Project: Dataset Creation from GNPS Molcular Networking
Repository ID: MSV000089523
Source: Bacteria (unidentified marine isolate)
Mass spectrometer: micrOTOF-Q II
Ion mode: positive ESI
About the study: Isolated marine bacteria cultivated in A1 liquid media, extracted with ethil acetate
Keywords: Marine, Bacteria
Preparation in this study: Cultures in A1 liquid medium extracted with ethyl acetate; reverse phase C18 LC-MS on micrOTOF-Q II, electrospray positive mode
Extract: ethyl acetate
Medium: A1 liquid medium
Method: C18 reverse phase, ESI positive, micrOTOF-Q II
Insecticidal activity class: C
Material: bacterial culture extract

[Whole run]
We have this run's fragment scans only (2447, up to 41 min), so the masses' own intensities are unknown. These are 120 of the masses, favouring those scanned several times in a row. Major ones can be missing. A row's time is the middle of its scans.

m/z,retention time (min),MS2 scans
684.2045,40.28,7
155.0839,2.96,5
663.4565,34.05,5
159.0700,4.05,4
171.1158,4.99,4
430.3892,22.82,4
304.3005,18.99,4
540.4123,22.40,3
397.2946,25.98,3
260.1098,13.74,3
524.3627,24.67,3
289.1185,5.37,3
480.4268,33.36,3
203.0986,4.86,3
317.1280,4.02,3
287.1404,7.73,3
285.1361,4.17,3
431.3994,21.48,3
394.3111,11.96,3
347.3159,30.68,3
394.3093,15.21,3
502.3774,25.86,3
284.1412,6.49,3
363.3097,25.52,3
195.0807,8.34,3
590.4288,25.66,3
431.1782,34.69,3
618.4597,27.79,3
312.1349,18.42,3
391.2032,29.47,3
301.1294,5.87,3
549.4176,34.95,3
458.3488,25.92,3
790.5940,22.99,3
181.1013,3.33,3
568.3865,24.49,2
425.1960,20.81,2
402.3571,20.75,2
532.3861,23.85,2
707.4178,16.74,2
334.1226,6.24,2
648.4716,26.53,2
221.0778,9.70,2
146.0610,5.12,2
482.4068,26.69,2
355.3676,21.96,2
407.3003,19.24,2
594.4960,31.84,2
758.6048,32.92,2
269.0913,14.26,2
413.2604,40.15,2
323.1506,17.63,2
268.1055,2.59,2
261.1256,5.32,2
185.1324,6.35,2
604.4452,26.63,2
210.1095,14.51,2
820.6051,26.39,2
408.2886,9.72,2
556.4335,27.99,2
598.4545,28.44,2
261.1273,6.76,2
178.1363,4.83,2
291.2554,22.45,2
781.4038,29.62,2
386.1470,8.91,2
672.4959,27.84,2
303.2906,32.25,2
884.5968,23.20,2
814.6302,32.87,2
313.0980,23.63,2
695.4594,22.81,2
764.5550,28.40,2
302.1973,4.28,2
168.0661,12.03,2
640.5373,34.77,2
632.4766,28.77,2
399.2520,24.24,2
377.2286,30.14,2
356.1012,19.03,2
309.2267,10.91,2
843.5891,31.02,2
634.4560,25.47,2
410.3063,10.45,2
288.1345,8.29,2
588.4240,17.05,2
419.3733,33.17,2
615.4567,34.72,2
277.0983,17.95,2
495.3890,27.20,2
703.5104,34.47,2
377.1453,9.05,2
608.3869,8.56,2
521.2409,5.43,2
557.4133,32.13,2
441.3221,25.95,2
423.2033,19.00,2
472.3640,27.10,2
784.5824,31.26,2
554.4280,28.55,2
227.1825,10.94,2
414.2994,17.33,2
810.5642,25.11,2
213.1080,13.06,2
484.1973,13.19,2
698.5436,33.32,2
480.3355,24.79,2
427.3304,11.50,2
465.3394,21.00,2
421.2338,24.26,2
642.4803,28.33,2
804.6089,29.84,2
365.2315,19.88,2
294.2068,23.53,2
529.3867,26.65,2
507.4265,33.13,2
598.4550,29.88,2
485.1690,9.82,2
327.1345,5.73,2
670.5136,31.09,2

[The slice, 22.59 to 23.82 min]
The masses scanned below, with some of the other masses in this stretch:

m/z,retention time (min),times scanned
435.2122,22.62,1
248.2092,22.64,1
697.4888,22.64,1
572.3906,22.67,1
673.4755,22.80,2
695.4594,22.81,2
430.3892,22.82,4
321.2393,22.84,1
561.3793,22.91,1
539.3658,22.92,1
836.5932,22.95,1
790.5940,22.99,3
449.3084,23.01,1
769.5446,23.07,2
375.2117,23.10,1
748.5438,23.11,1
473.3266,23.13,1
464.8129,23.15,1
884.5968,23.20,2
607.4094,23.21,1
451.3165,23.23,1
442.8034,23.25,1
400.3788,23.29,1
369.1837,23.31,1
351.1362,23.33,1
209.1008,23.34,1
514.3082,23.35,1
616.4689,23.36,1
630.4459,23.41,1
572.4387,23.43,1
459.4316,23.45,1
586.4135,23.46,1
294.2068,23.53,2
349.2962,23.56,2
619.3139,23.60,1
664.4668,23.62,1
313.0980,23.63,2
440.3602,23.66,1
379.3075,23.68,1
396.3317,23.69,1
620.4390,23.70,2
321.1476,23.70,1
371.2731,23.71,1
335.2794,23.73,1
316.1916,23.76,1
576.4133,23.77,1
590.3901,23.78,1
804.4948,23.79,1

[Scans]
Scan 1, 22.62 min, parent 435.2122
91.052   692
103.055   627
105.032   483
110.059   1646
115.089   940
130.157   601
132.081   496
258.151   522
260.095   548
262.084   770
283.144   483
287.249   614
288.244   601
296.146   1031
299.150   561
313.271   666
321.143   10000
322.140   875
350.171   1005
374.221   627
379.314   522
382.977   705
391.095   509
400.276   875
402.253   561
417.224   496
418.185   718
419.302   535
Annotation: Small ions: 130.157 C8H20N+. Ranked ion formulas (unconfirmed): C22H31N2O7+, score 0.37. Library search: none.

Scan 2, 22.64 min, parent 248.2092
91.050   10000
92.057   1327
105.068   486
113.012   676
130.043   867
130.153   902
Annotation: No confident formula. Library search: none.

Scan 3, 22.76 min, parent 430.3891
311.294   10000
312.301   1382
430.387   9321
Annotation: Tentatively bis(2-hydroxyethyl)-methyl-(2-octadecanoyloxyethyl)azanium, CCCCCCCCCCCCCCCCCC(=O)OCC[N+](C)(CCO)CCO or a related isomer (C25H52NO4, [M]+). This scan alone may not settle the call. (p = 0.56).
Assigned peaks: 430.387 C25H52NO4+ (precursor); 311.294 C20H39O2+ loss of C5H13NO2

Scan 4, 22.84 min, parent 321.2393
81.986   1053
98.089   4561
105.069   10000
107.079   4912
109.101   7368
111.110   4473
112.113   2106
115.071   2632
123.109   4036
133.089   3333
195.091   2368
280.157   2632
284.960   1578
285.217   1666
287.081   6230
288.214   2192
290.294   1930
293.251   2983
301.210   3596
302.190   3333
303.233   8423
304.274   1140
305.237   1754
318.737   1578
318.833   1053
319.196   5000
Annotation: Ion formula probably C20H33O3+. The call may need more than this one scan. Much of the strong signal is not assigned to this ion.

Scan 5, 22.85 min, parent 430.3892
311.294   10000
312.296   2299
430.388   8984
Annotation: Tentatively bis(2-hydroxyethyl)-methyl-(2-octadecanoyloxyethyl)azanium, CCCCCCCCCCCCCCCCCC(=O)OCC[N+](C)(CCO)CCO or a related isomer (C25H52NO4, [M]+). (p = 0.62).
Assigned peaks: 430.388 C25H52NO4+ (precursor); 311.294 C20H39O2+ loss of C5H13NO2

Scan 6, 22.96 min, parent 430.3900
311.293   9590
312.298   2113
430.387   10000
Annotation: Tentatively bis(2-hydroxyethyl)-methyl-(2-octadecanoyloxyethyl)azanium, CCCCCCCCCCCCCCCCCC(=O)OCC[N+](C)(CCO)CCO or a related isomer (C25H52NO4, [M]+). (p = 0.62).
Assigned peaks: 430.387 C25H52NO4+ (precursor); 311.293 C20H39O2+ loss of C5H13NO2

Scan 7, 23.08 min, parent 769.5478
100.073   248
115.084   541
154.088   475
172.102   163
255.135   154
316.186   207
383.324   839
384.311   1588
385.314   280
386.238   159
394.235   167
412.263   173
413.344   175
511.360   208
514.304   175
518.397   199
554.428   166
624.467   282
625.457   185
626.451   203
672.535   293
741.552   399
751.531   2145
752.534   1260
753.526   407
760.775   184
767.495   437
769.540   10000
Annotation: Mass differences fit H2O to 751.531, CO to 741.552. No confident formula. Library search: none.

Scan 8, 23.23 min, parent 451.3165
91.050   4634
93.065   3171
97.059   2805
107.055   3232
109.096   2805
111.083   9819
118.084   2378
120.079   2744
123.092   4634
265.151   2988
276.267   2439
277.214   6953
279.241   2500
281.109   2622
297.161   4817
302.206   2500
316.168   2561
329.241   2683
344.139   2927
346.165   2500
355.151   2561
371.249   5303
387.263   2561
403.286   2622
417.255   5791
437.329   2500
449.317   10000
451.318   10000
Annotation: Small ions: 123.092 C7H11N2+, 118.084 C5H12NO2+. No confident formula. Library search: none.

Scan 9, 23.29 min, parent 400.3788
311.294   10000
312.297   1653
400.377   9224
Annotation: Ranked ion formulas (unconfirmed): C24H50NO3+, score 0.29. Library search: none.

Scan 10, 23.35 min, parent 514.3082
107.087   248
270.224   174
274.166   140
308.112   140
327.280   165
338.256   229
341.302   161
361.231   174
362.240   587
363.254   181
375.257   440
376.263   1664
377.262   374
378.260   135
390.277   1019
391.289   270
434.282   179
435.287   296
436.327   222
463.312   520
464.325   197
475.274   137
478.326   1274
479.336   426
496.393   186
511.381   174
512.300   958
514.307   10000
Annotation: Mass differences fit HCl to 478.326. Small ions: 107.087 C8H11+. No confident formula. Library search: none.

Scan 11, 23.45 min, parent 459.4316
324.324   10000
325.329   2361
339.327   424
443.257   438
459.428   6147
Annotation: Ion formula probably C30H55N2O+. (p = 0.64).
Ranked candidates for C30H55N2O [M]+: benzyl-dimethyl-[3-(octadecanoylamino)propyl]azanium, CCCCCCCCCCCCCCCCCC(=O)NCCC[N+](C)(C)Cc1ccccc1 20%; CC(C)CCCCCCCCCCCCCCC(=O)NCCC[N+](C)(C)Cc1ccccc1 6%; something else 74%
Assigned peaks: 459.428 C30H55N2O+ (precursor); 324.324 C21H42NO+ loss of C9H13N

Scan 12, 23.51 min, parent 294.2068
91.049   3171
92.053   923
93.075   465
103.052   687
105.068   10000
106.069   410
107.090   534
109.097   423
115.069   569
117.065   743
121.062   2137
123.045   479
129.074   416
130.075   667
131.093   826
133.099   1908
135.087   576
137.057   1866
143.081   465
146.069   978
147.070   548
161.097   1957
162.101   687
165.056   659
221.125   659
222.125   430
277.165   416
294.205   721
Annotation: Ion formula probably C17H28NO3+. (p = 0.60).
Assigned peaks: 294.205 C17H28NO3+ (precursor); 161.097 C11H13O+ loss of C6H15NO2; 137.057 C8H9O2+ loss of C9H19NO; 133.099 C10H13+ loss of C7H15NO3; 123.045 C7H7O2+ loss of C10H21NO; 105.068 C8H9+ loss of C9H19NO3; 103.052 C8H7+ loss of C9H21NO3

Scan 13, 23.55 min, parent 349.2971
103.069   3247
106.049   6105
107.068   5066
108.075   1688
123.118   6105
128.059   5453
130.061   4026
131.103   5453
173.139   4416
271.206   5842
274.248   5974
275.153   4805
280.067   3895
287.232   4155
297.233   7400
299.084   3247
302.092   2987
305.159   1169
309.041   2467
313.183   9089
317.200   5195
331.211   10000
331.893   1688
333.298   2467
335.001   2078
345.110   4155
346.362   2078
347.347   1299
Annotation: Small ions: 123.118 C9H15+, 107.068 C4H11O3+. No confident formula. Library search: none.

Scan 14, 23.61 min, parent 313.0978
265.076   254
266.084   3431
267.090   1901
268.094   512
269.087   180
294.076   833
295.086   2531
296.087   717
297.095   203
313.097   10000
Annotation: Likely formula C20H12N2O2 ([M+H]+, ion C20H13N2O2+). (p = 0.97).
Ranked candidates for C20H12N2O2 [M+H]+: 5,8-dihydroquinolino[4,3-b]acridine-6,13-dione, O=c1c2ccccc2[nH]c2cc3c(=O)[nH]c4ccccc4c3cc12 19%; 5,12-dihydroquinolino[4,3-j]phenanthridine-6,13-dione, O=c1[nH]c2ccccc2c2cc3c(=O)[nH]c4ccccc4c3cc12 13%; O=c1[nH]c2ccccc2c2c1c(=O)[nH]c1c3ccccc3ccc12 10%; Quinacridone, O=c1c2ccccc2[nH]c2cc3c(=O)c4ccccc4[nH]c3cc12 7%; 5,13-dihydroquinolino[2,3-a]acridine-8,14-dione, O=c1c2ccccc2[nH]c2c1ccc1[nH]c3ccccc3c(=O)c12 4%; something else 47%
Assigned peaks: 313.097 C20H13N2O2+ (precursor); 295.086 C20H11N2O+ loss of H2O; 267.090 C19H11N2+ loss of CH2O2

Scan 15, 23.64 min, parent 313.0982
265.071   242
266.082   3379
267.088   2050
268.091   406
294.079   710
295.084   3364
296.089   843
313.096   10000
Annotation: Likely formula C20H12N2O2 ([M+H]+, ion C20H13N2O2+). (p = 0.98).
Ranked candidates for C20H12N2O2 [M+H]+: 5,8-dihydroquinolino[4,3-b]acridine-6,13-dione, O=c1c2ccccc2[nH]c2cc3c(=O)[nH]c4ccccc4c3cc12 19%; 5,12-dihydroquinolino[4,3-j]phenanthridine-6,13-dione, O=c1[nH]c2ccccc2c2cc3c(=O)[nH]c4ccccc4c3cc12 13%; O=c1[nH]c2ccccc2c2c1c(=O)[nH]c1c3ccccc3ccc12 10%; Quinacridone, O=c1c2ccccc2[nH]c2cc3c(=O)c4ccccc4[nH]c3cc12 7%; 5,13-dihydroquinolino[2,3-a]acridine-8,14-dione, O=c1c2ccccc2[nH]c2c1ccc1[nH]c3ccccc3c(=O)c12 4%; something else 47%
Assigned peaks: 313.096 C20H13N2O2+ (precursor); 295.084 C20H11N2O+ loss of H2O; 267.088 C19H11N2+ loss of CH2O2

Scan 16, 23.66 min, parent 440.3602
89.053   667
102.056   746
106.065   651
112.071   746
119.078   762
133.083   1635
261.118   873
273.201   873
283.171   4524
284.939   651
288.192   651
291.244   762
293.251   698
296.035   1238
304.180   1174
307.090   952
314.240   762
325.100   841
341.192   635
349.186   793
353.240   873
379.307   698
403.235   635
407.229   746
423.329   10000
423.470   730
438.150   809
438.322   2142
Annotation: Tentatively CCCCCCCCCCOCCOCCOCCOCCOCCOCCO or a related isomer (C22H46O7, [M+NH4]+). (p = 0.50). Class: Organooxygen compounds. This scan alone may not settle the call.
Assigned peaks: 423.329 C22H47O7+ loss of NH3; 379.307 C20H43O6+ loss of C2H7NO; 283.171 C12H27O7+ loss of C10H23N

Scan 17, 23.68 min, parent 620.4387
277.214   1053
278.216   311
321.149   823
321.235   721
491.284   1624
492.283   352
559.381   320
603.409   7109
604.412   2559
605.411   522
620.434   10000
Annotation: Tentatively Igepal CA, CC(C)(C)CC(C)(C)c1ccc(OCCOCCOCCOCCOCCOCCOCCOCCOCCO)cc1 (C32H58O10, [M+NH4]+). (p = 0.51).
Ranked candidates for C32H58O10 [M+NH4]+: Igepal CA, CC(C)(C)CC(C)(C)c1ccc(OCCOCCOCCOCCOCCOCCOCCOCCOCCO)cc1 51%; something else 49%
Assigned peaks: 620.434 C32H62NO10+ (precursor); 603.409 C32H59O10+ loss of NH3; 559.381 C30H55O9+ loss of C2H7NO; 492.283 C23H42NO10+ loss of C9H20; 491.284 C24H43O10+ loss of C8H19N; 277.214 C18H29O2+

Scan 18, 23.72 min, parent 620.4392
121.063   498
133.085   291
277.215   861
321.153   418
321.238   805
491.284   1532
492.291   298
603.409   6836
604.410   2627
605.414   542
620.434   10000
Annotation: Tentatively Igepal CA, CC(C)(C)CC(C)(C)c1ccc(OCCOCCOCCOCCOCCOCCOCCOCCOCCO)cc1 (C32H58O10, [M+NH4]+). (p = 0.52).
Ranked candidates for C32H58O10 [M+NH4]+: Igepal CA, CC(C)(C)CC(C)(C)c1ccc(OCCOCCOCCOCCOCCOCCOCCOCCOCCO)cc1 52%; something else 48%
Assigned peaks: 620.434 C32H62NO10+ (precursor); 603.409 C32H59O10+ loss of NH3; 491.284 C24H43O10+ loss of C8H19N; 321.238 C20H33O3+; 321.153 C14H25O8+; 277.215 C18H29O2+; 133.085 C6H13O3+; 121.063 C8H9O+

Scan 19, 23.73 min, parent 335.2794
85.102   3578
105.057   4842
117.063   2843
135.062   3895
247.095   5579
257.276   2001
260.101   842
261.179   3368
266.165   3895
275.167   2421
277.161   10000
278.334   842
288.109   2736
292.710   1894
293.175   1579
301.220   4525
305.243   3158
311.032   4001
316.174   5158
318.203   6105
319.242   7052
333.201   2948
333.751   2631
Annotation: Small ions: 117.063 C4H9N2O2+, 85.102 C6H13+. No confident formula. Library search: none.

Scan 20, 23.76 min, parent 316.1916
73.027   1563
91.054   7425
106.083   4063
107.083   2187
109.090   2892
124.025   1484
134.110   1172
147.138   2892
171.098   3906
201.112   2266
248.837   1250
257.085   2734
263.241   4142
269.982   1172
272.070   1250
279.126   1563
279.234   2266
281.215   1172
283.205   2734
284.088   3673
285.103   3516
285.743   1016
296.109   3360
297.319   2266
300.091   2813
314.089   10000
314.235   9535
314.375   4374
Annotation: Small ions: 147.138 C8H19O2+, 73.027 C3H5O2+. No confident formula. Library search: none.

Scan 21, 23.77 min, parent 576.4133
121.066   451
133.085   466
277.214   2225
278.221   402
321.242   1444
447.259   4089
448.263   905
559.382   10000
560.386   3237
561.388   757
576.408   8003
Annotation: Tentatively Anapoe-X-114, CC(C)(C)CC(C)(C)c1ccc(OCCOCCOCCOCCOCCOCCOCCOCCO)cc1 (C30H54O9, [M+NH4]+). (p = 0.63). Class: Benzene and substituted derivatives.
Ranked candidates for C30H54O9 [M+NH4]+: Anapoe-X-114, CC(C)(C)CC(C)(C)c1ccc(OCCOCCOCCOCCOCCOCCOCCOCCO)cc1 63%; something else 37%
Assigned peaks: 576.408 C30H58NO9+ (precursor); 559.382 C30H55O9+ loss of NH3; 447.259 C22H39O9+ loss of C8H19N; 277.214 C18H29O2+; 133.085 C6H13O3+; 121.066 C8H9O+

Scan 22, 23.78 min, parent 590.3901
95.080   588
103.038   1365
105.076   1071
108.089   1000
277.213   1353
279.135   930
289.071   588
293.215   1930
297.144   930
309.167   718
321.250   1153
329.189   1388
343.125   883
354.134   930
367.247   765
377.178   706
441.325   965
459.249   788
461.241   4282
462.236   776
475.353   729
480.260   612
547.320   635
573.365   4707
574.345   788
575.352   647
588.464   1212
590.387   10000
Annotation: Mass differences fit NH3 to 573.365. Small ions: 103.038 C4H7O3+. No confident formula. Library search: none.

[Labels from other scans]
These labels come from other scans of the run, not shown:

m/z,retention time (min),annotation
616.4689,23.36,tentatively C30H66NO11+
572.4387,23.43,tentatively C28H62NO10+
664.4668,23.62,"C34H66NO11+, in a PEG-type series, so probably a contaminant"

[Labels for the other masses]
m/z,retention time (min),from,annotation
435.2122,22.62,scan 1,unknown
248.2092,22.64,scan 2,unknown
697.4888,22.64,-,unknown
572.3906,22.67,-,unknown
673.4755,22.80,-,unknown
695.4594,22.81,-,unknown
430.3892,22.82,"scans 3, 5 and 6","tentatively bis(2-hydroxyethyl)-methyl-(2-octadecanoyloxyethyl)azanium or an isomer, C25H52NO4 [M]+, usually a lab contaminant"
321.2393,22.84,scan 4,tentatively C20H33O3+ (the spectrum may be mixed)
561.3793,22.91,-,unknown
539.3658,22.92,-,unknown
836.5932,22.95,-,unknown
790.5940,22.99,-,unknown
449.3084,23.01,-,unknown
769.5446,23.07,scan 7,unknown
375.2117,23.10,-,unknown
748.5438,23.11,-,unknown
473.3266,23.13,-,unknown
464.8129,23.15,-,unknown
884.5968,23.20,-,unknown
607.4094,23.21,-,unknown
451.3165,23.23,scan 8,unknown
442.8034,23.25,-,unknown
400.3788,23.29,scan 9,unknown
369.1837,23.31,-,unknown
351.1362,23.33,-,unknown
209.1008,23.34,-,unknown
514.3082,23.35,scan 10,unknown
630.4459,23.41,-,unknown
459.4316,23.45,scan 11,tentatively C30H55N2O+
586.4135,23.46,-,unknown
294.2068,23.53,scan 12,tentatively C17H28NO3+
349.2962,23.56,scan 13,unknown
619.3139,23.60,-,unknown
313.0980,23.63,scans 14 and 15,probably C20H12N2O2 [M+H]+
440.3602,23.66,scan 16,"tentatively CCCCCCCCCCOCCOCCOCCOCCOCCOCCO or an isomer, C22H46O7 [M+NH4]+, usually a lab contaminant"
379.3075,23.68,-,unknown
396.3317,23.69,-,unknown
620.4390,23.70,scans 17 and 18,"tentatively Igepal CA, C32H58O10 [M+NH4]+, usually a lab contaminant"
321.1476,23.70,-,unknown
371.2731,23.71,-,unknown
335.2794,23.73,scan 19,unknown
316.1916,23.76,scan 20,unknown
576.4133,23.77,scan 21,"tentatively Anapoe-X-114, C30H54O9 [M+NH4]+, usually a lab contaminant"
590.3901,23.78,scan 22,unknown
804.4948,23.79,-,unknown